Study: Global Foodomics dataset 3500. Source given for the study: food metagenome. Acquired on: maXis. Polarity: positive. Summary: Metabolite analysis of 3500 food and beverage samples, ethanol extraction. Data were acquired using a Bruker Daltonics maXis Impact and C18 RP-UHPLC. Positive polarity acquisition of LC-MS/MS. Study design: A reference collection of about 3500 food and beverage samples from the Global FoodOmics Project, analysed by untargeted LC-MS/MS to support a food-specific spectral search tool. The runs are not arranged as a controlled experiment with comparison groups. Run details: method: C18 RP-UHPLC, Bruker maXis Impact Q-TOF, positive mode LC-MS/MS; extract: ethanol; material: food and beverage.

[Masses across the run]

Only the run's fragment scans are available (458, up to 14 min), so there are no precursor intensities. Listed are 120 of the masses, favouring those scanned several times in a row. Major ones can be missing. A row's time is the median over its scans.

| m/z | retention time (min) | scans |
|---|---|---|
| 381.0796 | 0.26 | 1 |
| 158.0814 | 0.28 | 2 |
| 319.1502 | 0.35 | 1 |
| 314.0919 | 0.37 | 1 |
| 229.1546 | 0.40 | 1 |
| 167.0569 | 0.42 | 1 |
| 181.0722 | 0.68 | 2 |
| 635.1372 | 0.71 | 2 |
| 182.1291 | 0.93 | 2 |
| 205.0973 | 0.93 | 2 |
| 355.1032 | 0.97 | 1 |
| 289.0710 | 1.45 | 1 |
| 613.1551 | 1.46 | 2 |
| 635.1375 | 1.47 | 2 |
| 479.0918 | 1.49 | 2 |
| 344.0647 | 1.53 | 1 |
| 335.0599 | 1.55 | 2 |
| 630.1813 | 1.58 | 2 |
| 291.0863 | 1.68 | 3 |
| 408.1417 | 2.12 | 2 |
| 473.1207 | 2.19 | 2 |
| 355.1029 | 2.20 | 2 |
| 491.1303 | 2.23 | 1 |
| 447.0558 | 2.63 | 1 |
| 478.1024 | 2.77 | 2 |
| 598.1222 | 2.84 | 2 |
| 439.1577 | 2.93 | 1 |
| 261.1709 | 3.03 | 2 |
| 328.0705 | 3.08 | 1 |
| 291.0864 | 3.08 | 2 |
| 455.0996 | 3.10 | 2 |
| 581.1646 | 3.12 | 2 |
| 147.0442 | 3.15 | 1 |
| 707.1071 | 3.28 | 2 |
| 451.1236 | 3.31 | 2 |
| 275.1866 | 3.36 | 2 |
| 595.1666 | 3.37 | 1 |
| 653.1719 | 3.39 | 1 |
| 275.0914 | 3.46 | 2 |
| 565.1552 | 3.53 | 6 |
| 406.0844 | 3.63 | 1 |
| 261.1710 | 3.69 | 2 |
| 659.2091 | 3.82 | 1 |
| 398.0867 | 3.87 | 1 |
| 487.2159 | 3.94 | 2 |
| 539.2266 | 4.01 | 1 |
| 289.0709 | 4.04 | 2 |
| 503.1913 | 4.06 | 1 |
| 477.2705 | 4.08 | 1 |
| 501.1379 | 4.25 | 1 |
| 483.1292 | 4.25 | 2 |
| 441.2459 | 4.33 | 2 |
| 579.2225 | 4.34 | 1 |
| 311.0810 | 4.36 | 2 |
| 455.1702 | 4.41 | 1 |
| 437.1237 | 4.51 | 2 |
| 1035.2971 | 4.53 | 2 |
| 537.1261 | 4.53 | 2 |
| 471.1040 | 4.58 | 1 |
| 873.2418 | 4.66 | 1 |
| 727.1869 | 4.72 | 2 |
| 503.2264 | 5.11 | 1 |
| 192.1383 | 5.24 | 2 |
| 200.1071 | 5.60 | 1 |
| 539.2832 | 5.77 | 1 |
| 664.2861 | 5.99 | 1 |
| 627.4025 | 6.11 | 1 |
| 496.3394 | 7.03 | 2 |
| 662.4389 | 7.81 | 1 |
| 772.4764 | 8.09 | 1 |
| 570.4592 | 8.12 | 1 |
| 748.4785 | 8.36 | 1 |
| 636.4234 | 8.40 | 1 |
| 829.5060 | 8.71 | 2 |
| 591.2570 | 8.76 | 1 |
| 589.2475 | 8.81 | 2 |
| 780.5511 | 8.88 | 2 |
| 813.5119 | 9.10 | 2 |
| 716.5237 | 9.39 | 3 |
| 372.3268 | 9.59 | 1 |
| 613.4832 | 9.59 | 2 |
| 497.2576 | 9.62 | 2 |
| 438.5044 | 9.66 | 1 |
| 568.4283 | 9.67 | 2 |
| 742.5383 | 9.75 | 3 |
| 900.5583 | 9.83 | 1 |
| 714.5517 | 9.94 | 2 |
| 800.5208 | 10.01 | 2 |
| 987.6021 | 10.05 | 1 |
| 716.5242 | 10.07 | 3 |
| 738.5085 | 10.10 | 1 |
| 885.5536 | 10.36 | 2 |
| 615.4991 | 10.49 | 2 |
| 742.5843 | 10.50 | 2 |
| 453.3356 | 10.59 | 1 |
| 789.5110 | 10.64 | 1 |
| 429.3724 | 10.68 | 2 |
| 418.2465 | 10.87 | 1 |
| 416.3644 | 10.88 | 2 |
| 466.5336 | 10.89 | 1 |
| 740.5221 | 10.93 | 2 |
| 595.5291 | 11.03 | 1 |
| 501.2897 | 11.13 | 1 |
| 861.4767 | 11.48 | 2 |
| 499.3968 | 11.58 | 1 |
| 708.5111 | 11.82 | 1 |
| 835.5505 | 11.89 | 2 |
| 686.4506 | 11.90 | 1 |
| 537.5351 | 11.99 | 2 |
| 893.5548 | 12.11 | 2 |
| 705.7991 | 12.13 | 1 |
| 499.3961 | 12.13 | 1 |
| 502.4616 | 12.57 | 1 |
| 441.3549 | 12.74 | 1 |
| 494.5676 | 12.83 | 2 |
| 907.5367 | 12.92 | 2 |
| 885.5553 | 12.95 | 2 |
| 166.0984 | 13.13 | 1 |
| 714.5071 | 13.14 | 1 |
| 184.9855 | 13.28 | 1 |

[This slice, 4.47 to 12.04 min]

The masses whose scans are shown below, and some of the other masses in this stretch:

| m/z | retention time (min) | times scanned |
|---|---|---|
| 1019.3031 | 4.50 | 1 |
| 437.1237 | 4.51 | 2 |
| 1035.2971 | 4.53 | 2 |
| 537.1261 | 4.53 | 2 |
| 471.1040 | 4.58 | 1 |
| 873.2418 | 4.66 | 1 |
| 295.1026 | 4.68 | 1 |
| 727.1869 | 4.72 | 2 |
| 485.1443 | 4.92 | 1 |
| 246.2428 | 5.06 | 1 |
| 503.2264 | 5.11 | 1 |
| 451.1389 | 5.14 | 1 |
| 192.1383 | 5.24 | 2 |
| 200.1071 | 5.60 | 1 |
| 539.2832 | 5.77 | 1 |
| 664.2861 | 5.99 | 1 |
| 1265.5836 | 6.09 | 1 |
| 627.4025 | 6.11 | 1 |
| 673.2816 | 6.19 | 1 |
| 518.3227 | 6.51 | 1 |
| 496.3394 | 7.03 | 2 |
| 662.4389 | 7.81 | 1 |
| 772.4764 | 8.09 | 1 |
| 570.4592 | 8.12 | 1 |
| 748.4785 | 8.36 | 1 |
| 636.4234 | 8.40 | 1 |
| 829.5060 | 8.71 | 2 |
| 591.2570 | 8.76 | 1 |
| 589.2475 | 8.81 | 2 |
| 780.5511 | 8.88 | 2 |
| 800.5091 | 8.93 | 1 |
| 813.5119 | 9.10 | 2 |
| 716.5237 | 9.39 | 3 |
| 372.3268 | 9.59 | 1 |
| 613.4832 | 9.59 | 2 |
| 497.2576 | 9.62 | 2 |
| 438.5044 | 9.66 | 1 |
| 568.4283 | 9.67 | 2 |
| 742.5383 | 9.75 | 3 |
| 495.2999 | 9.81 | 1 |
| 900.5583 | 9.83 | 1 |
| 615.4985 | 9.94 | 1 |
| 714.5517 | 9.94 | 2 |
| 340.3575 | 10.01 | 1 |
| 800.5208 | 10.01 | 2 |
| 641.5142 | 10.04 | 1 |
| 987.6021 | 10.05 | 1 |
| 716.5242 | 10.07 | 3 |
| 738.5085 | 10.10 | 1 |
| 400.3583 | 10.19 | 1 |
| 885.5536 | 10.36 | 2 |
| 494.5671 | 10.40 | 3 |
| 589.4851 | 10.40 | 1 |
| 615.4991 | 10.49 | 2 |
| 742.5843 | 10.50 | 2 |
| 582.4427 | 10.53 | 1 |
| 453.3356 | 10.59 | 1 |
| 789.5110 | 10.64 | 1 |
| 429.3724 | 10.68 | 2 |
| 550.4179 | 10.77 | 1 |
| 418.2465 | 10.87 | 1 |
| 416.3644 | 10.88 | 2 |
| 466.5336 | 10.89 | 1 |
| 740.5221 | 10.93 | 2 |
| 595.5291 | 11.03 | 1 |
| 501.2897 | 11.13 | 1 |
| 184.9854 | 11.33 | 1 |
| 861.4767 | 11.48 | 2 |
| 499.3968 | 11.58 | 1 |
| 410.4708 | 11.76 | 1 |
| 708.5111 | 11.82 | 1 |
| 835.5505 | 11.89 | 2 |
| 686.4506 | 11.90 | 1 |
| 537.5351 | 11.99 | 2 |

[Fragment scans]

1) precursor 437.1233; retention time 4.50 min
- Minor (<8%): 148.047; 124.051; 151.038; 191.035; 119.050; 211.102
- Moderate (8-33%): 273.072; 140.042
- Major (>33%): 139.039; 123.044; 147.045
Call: Likely formula C24H20O8 ([M+H]+, ion C24H21O8+). Confidence 0.99.
Structure candidates for C24H20O8 [M+H]+, most likely first:
  O=C(C=Cc1ccc(O)cc1)OC1Cc2c(O)cc(O)cc2OC1c1ccc(O)c(O)c1 (in silico), p=0.20
  something else, p=0.80
Peaks:
  123.044: C7H7O2+
  139.039: C7H7O3+
  147.045: C9H7O2+

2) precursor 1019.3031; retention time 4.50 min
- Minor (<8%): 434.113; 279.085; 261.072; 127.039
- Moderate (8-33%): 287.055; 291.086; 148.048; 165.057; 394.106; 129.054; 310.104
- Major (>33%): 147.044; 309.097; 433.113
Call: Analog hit: camellikaempferoside A | CC1OC(OCC2OC(Oc3c(-c4ccc(O)cc4)oc4cc(O)cc(O)c4c3=O)C(OC(=O)C=Cc3ccc(O)cc3)C(OC3OCC(O)C(O)C3O)C2O)C(O)C(O)C1O | [M+H]+ | delta +146.0579 | +C6H10O4. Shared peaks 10, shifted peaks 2. That gives C47H54O25 ([M+H]+). The scaffold is a hypothesis.
Peaks:
  127.039: C6H7O3+
  129.054: C6H9O3+
  147.044: C9H7O2+
  287.055: C15H11O6+
  291.086: C15H15O6+
  309.097: C15H17O7+
  433.113: C21H21O10+

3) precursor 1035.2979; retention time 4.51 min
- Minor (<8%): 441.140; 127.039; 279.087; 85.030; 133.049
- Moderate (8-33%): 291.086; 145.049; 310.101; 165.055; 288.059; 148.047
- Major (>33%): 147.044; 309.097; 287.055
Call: [M+H]+ of C47H54O26; a weak lead is CC1OC(OCC2OC(Oc3c(-c4ccc(O)cc4)oc4cc(O)cc(O)c4c3=O)C(OC(=O)C=Cc3ccc(O)cc3)C(OC3OCC(O)C(O)C3O)C2O)C(O)C(OC2OC(CO)C(O)C(O)C2O)C1O or something close to it. Confidence 0.53. Class: Flavonoids.
Structure candidates for C47H54O26 [M+H]+, most likely first:
  CC1OC(OCC2OC(Oc3c(-c4ccc(O)cc4)oc4cc(O)cc(O)c4c3=O)C(OC(=O)C=Cc3ccc(O)cc3)C(OC3OCC(O)C(O)C3O)C2O)C(O)C(OC2OC(CO)C(O)C(O)C2O)C1O, p=0.40
  CC1OC(OCC2OC(Oc3c(-c4ccc(O)cc4)oc4cc(O)cc(O)c4c3=O)C(OC(=O)C=Cc3ccc(O)cc3)C(OC3OC(CO)C(O)C(O)C3O)C2O)C(O)C(OC2OCC(O)C(O)C2O)C1O (in silico), p=0.04
  something else, p=0.56
Peaks:
  127.039: C6H7O3+
  133.049: C5H9O4+
  145.049: C6H9O4+
  147.044: C9H7O2+
  165.055: C9H9O3+
  279.087: C14H15O6+
  287.055: C15H11O6+
  291.086: C15H15O6+
  309.097: C15H17O7+
  441.140: C20H25O11+

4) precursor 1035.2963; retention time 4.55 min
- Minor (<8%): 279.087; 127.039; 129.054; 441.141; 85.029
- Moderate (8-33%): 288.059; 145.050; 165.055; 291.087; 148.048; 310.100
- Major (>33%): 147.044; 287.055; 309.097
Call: [M+H]+ of C47H54O26; a weak lead is CC1OC(OCC2OC(Oc3c(-c4ccc(O)cc4)oc4cc(O)cc(O)c4c3=O)C(OC(=O)C=Cc3ccc(O)cc3)C(OC3OCC(O)C(O)C3O)C2O)C(O)C(OC2OC(CO)C(O)C(O)C2O)C1O or something close to it. Confidence 0.53. Class: Flavonoids.
Structure candidates for C47H54O26 [M+H]+, most likely first:
  CC1OC(OCC2OC(Oc3c(-c4ccc(O)cc4)oc4cc(O)cc(O)c4c3=O)C(OC(=O)C=Cc3ccc(O)cc3)C(OC3OCC(O)C(O)C3O)C2O)C(O)C(OC2OC(CO)C(O)C(O)C2O)C1O, p=0.40
  CC1OC(OCC2OC(Oc3c(-c4ccc(O)cc4)oc4cc(O)cc(O)c4c3=O)C(OC(=O)C=Cc3ccc(O)cc3)C(OC3OC(CO)C(O)C(O)C3O)C2O)C(O)C(OC2OCC(O)C(O)C2O)C1O (in silico), p=0.04
  something else, p=0.56
Peaks:
  127.039: C6H7O3+
  129.054: C6H9O3+
  145.050: C6H9O4+
  147.044: C9H7O2+
  165.055: C9H9O3+
  279.087: C14H15O6+
  287.055: C15H11O6+
  291.087: C15H15O6+
  309.097: C15H17O7+
  441.141: C20H25O11+

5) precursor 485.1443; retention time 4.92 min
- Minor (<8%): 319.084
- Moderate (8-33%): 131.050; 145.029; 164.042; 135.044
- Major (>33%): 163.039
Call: [M+H]+ of C25H24O10; a weak lead is O=C(C=Cc1ccccc1)OC1CC(O)(C(=O)O)CC(OC(=O)C=Cc2ccc(O)c(O)c2)C1O or something close to it. Confidence 0.52. Class: Organooxygen compounds.
Structure candidates for C25H24O10 [M+H]+, most likely first:
  O=C(C=Cc1ccccc1)OC1CC(O)(C(=O)O)CC(OC(=O)C=Cc2ccc(O)c(O)c2)C1O, p=0.36
  O=C(C=Cc1ccc(O)c(O)c1)OC1CC(O)(C(=O)O)CC(O)C1OC(=O)C=Cc1ccccc1 (in silico), p=0.06
  O=C(C=Cc1ccccc1)OC1CC(O)(C(=O)O)CC(O)C1OC(=O)C=Cc1ccc(O)c(O)c1 (in silico), p=0.06
  something else, p=0.52
Peaks:
  135.044: C8H7O2+
  145.029: C9H5O2+
  163.039: C9H7O3+

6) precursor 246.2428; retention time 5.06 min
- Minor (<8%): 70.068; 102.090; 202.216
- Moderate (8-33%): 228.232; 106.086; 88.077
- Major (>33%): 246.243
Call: Ion formula C14H32NO2+; adduct and structure open. This scan alone may not settle the call. Confidence 0.98.
Peaks:
  228.232: C14H30NO+ (loss of H2O)
  246.243: precursor

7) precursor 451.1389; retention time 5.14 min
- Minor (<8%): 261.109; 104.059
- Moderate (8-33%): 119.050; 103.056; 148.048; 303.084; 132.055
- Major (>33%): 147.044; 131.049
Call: Likely formula C25H22O8 ([M+H]+, ion C25H23O8+). Confidence 0.74.
Peaks:
  119.050: C8H7O+
  131.049: C9H7O+
  147.044: C9H7O2+

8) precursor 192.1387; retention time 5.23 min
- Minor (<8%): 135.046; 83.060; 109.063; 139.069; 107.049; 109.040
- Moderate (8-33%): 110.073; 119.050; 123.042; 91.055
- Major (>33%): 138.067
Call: Ion formula probably C12H18NO+. Much of the strong signal is not assigned to this ion.

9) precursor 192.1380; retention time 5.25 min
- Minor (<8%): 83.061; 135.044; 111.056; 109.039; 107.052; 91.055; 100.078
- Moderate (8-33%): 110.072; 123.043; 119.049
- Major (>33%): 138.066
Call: Ion formula probably C12H18NO+. Much of the strong signal is not assigned to this ion.

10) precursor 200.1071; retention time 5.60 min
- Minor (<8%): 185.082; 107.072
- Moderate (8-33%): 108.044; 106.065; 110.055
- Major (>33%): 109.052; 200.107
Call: [M+H]+ of C13H13NO; a weak lead is 3-(4-methylanilino)phenol, Cc1ccc(Nc2cccc(O)c2)cc1 or something close to it. Confidence 0.51. Class: Benzene and substituted derivatives.
Peaks:
  106.065: C7H8N+ (loss of C6H6O)
  108.044: C6H6NO+ (loss of C7H8)
  109.052: C6H7NO+•
  200.107: precursor

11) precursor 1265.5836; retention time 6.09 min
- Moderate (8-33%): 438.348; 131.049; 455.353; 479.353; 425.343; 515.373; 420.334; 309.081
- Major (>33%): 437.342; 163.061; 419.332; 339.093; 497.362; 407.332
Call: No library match. Formula: undetermined. Fragments with one fitting formula: 163.061 C6H11O5+.

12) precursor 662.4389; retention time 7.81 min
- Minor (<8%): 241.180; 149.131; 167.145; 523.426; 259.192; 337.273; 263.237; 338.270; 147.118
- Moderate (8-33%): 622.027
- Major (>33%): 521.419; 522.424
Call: Ion formula probably C34H65NO9P+. Confidence 0.75.
Peaks:
  241.180: C14H25O3+
  337.273: C21H37O3+
  521.419: C32H57O5+

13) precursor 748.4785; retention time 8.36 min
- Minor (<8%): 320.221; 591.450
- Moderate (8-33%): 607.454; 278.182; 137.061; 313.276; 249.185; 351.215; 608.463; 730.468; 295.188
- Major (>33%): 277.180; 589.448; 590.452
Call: Ion formula probably C38H71NO11P+.
Peaks:
  137.061: C8H9O2+
  249.185: C16H25O2+
  277.180: C17H25O3+
  313.276: C22H35N+•
  589.448: C36H61O6+
  608.463: C32H67NO7P+
  730.468: C38H69NO10P+ (loss of H2O)

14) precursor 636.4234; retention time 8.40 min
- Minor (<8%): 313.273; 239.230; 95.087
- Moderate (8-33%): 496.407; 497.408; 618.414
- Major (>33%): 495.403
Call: Ion formula C32H63NO9P+; adduct and structure open.

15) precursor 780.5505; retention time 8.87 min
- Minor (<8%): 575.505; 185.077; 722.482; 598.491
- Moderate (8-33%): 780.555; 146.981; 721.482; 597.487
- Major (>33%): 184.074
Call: Ion formula probably C42H80NNaO8P+. Confidence 0.62. Class: Glycerophospholipids.
Peaks:
  575.505: C37H67O4+
  780.555: precursor

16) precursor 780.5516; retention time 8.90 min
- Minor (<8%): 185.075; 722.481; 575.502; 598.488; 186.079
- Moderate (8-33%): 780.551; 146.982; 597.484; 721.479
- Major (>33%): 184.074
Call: Ion formula probably C42H80NNaO8P+. Confidence 0.62. Class: Glycerophospholipids.
Peaks:
  146.982: C2H5NaO4P+
  721.479: C39H71NaO8P+ (loss of C3H9N)
  780.551: precursor

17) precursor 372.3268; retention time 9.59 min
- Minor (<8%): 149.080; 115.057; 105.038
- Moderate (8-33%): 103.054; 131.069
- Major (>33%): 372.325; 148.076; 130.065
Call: Likely formula C25H41NO ([M+H]+, ion C25H42NO+). Confidence 0.82.
Structure candidates for C25H41NO [M+H]+, most likely first:
  N-hexadecyl-3-phenylprop-2-enamide, CCCCCCCCCCCCCCCCNC(=O)C=Cc1ccccc1, p=0.21
  CCCCCCCCCCCCCCCC[N+]([O-])=CC=Cc1ccccc1 (in silico), p=0.15
  something else, p=0.64
Peaks:
  103.054: C8H7+
  130.065: C9H8N+
  148.076: C9H10NO+
  372.325: precursor

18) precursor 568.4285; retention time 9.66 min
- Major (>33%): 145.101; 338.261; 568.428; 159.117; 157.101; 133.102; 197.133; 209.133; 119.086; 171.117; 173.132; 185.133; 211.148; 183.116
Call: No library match. Ranked ion formulas (unconfirmed): C36H59NO2P+ 0.12. Fragments with one fitting formula: 171.117 C13H15+, 159.117 C12H15+, 157.101 C12H13+, 145.101 C11H13+, 133.102 C10H13+, 119.086 C9H11+.

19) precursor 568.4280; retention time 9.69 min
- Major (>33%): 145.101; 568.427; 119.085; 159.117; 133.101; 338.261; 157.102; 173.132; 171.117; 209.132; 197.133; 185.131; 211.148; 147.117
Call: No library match. Ranked ion formulas (unconfirmed): C36H59NO2P+ 0.13. Fragments with one fitting formula: 173.132 C13H17+, 171.117 C13H15+, 159.117 C12H15+, 157.102 C12H13+, 147.117 C11H15+, 145.101 C11H13+, 133.101 C10H13+, 119.085 C9H11+.

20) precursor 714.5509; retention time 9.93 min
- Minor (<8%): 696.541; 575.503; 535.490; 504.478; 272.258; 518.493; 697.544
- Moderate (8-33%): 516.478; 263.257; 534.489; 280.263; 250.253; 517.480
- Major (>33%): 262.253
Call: A weak lead: HexCer 34:2;O3, C40H75NO9, [M+H]+. Confidence 0.53.
Peaks:
  250.253: C17H32N+
  262.253: C18H32N+
  272.258: C16H34NO2+
  280.263: C18H34NO+
  504.478: C33H62NO2+
  516.478: C34H62NO2+
  518.493: C34H64NO2+
  534.489: C34H64NO3+
  575.503: C37H67O4+
  696.541: C40H74NO8+ (loss of H2O)

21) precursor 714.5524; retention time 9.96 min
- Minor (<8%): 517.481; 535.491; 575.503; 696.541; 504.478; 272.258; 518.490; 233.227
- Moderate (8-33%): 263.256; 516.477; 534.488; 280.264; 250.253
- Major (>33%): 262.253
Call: A weak lead: HexCer 34:2;O3, C40H75NO9, [M+H]+. Confidence 0.53.
Peaks:
  233.227: C17H29+
  250.253: C17H32N+
  262.253: C18H32N+
  272.258: C16H34NO2+
  280.264: C18H34NO+
  504.478: C33H62NO2+
  516.477: C34H62NO2+
  534.488: C34H64NO3+
  575.503: C37H67O4+
  696.541: C40H74NO8+ (loss of H2O)

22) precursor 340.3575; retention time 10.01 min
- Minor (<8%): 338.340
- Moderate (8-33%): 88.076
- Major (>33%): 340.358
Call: Likely formula C22H45NO ([M+H]+, ion C22H46NO+). Confidence 0.93.
Structure candidates for C22H45NO [M+H]+, most likely first:
  4-octadecylmorpholine, CCCCCCCCCCCCCCCCCCN1CCOCC1, p=0.15
  N-octadecylbutanamide, CCCCCCCCCCCCCCCCCCNC(=O)CCC, p=0.04
  something else, p=0.81
Peaks:
  88.076: C4H10NO+
  340.358: precursor

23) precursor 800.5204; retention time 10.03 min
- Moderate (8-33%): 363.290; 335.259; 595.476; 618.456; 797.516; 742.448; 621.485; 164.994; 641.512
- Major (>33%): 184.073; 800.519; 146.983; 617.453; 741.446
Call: Ion formula probably C44H76NNaO8P+. Confidence 0.76. Class: Glycerophospholipids.
Peaks:
  146.983: C2H5NaO4P+
  335.259: C21H35O3+
  363.290: C23H39O3+
  595.476: C42H61NO+•
  741.446: C41H67NaO8P+ (loss of C3H9N)

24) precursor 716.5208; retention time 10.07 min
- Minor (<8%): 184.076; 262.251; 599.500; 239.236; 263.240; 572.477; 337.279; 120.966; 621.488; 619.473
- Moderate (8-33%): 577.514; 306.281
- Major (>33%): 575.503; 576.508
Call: Ion formula C39H75NO8P+; adduct and structure open. Confidence 0.96. Class: Glycerophospholipids. This scan alone may not settle the call.
Peaks:
  184.076: C12H10NO+
  306.281: C20H36NO+
  575.503: C37H67O4+
  621.488: C34H70O7P+ (loss of C5H5NO)

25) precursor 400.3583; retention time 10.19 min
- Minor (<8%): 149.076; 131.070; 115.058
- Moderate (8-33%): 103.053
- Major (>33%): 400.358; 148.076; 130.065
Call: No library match. Ranked ion formulas (unconfirmed): C27H46NO+ 0.65. If right, neutral C27H45NO, [M+H]+. If C27H46NO+: assigned ions: 148.076 C9H10NO+, 130.065 C9H8N+, 103.053 C8H7+.

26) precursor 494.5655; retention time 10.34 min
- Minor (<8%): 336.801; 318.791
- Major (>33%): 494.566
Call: Reads as inorganic or metal-containing ion. This scan alone may not settle the call. Confidence 0.77.

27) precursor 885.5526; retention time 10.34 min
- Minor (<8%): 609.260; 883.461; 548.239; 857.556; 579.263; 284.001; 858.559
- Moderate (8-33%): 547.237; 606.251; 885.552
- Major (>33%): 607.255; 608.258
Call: Likely formula C55H72N4O6 ([M+H]+, ion C55H73N4O6+). Confidence 0.89. Class: Tetrapyrroles and derivatives.
Peaks:
  607.255: C35H35N4O6+
  885.552: precursor

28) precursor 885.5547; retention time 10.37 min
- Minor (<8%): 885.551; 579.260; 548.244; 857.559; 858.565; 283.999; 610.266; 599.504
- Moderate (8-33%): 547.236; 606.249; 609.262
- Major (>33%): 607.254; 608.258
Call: Likely formula C55H72N4O6 ([M+H]+, ion C55H73N4O6+). Confidence 0.88. Class: Tetrapyrroles and derivatives.
Peaks:
  548.244: C35H34NO5+
  579.260: C34H35N4O5+
  606.249: C35H34N4O6+•
  607.254: C35H35N4O6+
  885.551: precursor

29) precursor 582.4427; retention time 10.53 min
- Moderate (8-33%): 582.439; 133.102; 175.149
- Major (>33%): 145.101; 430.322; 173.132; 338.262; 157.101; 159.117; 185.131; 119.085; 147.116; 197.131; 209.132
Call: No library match. Formula: undetermined. Fragments with one fitting formula: 173.132 C13H17+, 159.117 C12H15+, 157.101 C12H13+, 145.101 C11H13+, 133.102 C10H13+.

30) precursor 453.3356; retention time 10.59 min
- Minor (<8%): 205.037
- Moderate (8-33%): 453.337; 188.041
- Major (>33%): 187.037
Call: Ion formula probably C28H46NaO3+. Another ion of the same compound would help confirm this. Confidence 0.58.
Peaks:
  187.037: C9H8NaO3+
  453.337: precursor

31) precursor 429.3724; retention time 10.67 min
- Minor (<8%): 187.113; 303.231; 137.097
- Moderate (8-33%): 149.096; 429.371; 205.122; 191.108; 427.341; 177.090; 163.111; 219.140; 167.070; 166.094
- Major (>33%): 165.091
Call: Ion formula C29H49O2+; adduct and structure open. Confidence 0.94. Class: Prenol lipids. This scan alone may not settle the call.
Peaks:
  137.097: C9H13O+
  149.096: C10H13O+
  165.091: C10H13O2+
  177.090: C11H13O2+
  191.108: C12H15O2+
  205.122: C13H17O2+
  429.371: precursor

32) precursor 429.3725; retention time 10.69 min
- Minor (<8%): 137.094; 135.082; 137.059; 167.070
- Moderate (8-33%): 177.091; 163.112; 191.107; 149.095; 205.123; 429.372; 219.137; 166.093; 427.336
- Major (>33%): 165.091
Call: Ion formula C29H49O2+; adduct and structure open. Confidence 0.96. Class: Prenol lipids. This scan alone may not settle the call.
Structure candidates for C29H48O2 [M+H]+, most likely first:
  Cc1c(C)c2c(c(C)c1O)CCC(C)(C=CCC(C)CCCC(C)CCCC(C)C)O2, p=0.23
  something else, p=0.77
Peaks:
  137.059: C8H9O2+
  163.112: C11H15O+
  165.091: C10H13O2+
  177.091: C11H13O2+
  191.107: C12H15O2+
  205.123: C13H17O2+
  429.372: precursor

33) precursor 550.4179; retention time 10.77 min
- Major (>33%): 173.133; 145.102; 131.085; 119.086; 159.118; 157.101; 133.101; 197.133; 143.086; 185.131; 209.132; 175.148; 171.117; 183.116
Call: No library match. Formula: undetermined. Fragments with one fitting formula: 173.133 C13H17+, 171.117 C13H15+, 157.101 C12H13+, 143.086 C11H11+, 133.101 C10H13+, 131.085 C10H11+, 119.086 C9H11+.

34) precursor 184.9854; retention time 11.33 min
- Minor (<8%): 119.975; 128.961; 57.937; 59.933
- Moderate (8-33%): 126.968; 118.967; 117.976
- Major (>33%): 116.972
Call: Reads as inorganic or metal-containing ion. Confidence 0.80.

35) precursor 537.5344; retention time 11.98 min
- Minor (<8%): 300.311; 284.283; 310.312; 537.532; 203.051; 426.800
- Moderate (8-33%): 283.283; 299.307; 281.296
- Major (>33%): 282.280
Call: [M+H]+ of C34H68N2O2; a weak lead is N-[2-(hexadecanoylamino)ethyl]hexadecanamide, CCCCCCCCCCCCCCCC(=O)NCCNC(=O)CCCCCCCCCCCCCCC or something close to it. Confidence 0.68. Class: Fatty Acyls.
Peaks:
  281.296: C18H37N2+
  282.280: C18H36NO+
  299.307: C18H39N2O+
  537.532: precursor

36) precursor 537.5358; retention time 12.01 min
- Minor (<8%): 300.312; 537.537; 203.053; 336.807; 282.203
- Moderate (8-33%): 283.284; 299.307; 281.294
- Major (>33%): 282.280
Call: [M+H]+ of C34H68N2O2; a weak lead is N-[2-(hexadecanoylamino)ethyl]hexadecanamide, CCCCCCCCCCCCCCCC(=O)NCCNC(=O)CCCCCCCCCCCCCCC or something close to it. Confidence 0.68. Class: Fatty Acyls.
Peaks:
  282.280: C18H36NO+
  299.307: C18H39N2O+
  537.537: precursor

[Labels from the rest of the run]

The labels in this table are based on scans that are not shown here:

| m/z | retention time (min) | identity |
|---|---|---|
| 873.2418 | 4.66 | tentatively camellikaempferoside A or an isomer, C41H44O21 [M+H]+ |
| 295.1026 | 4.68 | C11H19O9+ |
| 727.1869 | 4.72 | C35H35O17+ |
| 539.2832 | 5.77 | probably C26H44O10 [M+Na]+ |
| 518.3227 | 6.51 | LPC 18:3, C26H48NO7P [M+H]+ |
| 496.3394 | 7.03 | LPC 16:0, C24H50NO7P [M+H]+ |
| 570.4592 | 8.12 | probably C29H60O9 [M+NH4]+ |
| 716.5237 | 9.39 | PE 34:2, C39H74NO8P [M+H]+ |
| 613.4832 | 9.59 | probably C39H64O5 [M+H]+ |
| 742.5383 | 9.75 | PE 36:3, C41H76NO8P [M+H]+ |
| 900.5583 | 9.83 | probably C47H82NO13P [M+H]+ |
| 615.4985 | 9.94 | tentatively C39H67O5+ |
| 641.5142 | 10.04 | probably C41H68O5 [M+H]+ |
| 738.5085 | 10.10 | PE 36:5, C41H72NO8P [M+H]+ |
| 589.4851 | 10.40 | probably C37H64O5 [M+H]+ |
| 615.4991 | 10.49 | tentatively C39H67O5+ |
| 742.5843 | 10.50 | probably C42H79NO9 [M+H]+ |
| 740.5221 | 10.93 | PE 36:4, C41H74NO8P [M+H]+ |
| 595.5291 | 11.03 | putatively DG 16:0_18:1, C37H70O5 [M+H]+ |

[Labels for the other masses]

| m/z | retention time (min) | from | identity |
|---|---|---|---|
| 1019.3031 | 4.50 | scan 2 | probably C47H54O25 [M+H]+ |
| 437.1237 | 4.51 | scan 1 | probably C24H20O8 [M+H]+ |
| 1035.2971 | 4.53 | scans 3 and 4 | tentatively CC1OC(OCC2OC(Oc3c(-c4ccc(O)cc4)oc4cc(O)cc(O)c4c3=O)C(OC(=O)C=Cc3ccc(O)cc3)C(OC3OCC(O)C(O)C3O)C2O)C(O)C(OC2OC(CO)C(O)C(O)C2O)C1O or an isomer, C47H54O26 [M+H]+ |
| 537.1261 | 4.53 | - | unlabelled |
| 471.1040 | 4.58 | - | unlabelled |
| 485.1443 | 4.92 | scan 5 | tentatively O=C(C=Cc1ccccc1)OC1CC(O)(C(=O)O)CC(OC(=O)C=Cc2ccc(O)c(O)c2)C1O or an isomer, C25H24O10 [M+H]+ |
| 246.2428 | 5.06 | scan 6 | probably C14H32NO2+ |
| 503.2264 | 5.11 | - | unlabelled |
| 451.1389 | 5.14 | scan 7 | probably C25H22O8 [M+H]+ |
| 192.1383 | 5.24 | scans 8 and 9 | tentatively C12H18NO+ (the spectrum may be mixed) |
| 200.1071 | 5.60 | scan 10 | tentatively 3-(4-methylanilino)phenol or an isomer, C13H13NO [M+H]+ |
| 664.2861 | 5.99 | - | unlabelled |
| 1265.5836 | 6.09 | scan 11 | unlabelled |
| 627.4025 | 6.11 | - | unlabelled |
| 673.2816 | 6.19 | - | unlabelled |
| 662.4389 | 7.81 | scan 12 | tentatively C34H65NO9P+ |
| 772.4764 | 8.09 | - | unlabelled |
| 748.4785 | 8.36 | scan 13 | tentatively C38H71NO11P+ |
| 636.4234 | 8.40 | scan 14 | probably C32H63NO9P+ |
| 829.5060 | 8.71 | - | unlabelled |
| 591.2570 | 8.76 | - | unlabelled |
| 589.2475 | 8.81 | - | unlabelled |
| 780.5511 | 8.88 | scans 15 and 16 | tentatively C42H80NNaO8P+ |
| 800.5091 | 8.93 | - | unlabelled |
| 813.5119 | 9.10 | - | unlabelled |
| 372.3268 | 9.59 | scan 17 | probably C25H41NO [M+H]+ |
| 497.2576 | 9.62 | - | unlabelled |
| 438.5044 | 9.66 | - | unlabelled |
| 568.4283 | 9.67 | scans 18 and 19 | unlabelled |
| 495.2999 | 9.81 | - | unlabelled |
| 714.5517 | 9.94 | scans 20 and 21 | tentatively HexCer 34:2;O3, C40H75NO9 [M+H]+ |
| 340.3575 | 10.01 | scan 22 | probably C22H45NO [M+H]+ |
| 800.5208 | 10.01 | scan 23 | tentatively C44H76NNaO8P+ |
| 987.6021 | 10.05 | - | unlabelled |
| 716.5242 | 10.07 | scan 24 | probably C39H75NO8P+ |
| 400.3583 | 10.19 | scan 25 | unlabelled |
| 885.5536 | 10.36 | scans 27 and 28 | probably C55H72N4O6 [M+H]+ |
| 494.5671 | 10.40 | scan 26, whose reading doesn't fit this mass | unlabelled |
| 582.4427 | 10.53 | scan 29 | unlabelled |
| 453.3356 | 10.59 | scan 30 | tentatively C28H46NaO3+ |
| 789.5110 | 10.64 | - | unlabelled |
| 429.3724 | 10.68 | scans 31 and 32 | probably C29H49O2+ |
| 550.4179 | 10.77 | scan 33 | unlabelled |
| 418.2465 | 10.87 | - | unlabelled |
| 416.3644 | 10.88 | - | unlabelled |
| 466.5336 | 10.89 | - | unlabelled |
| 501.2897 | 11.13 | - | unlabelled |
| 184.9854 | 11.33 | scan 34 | probably an inorganic or metal-containing ion |
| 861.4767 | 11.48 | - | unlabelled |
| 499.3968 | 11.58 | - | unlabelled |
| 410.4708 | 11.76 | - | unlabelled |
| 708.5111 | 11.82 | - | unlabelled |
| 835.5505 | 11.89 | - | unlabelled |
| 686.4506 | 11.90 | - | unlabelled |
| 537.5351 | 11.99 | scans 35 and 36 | tentatively N-[2-(hexadecanoylamino)ethyl]hexadecanamide or an isomer, C34H68N2O2 [M+H]+, usually a lab contaminant |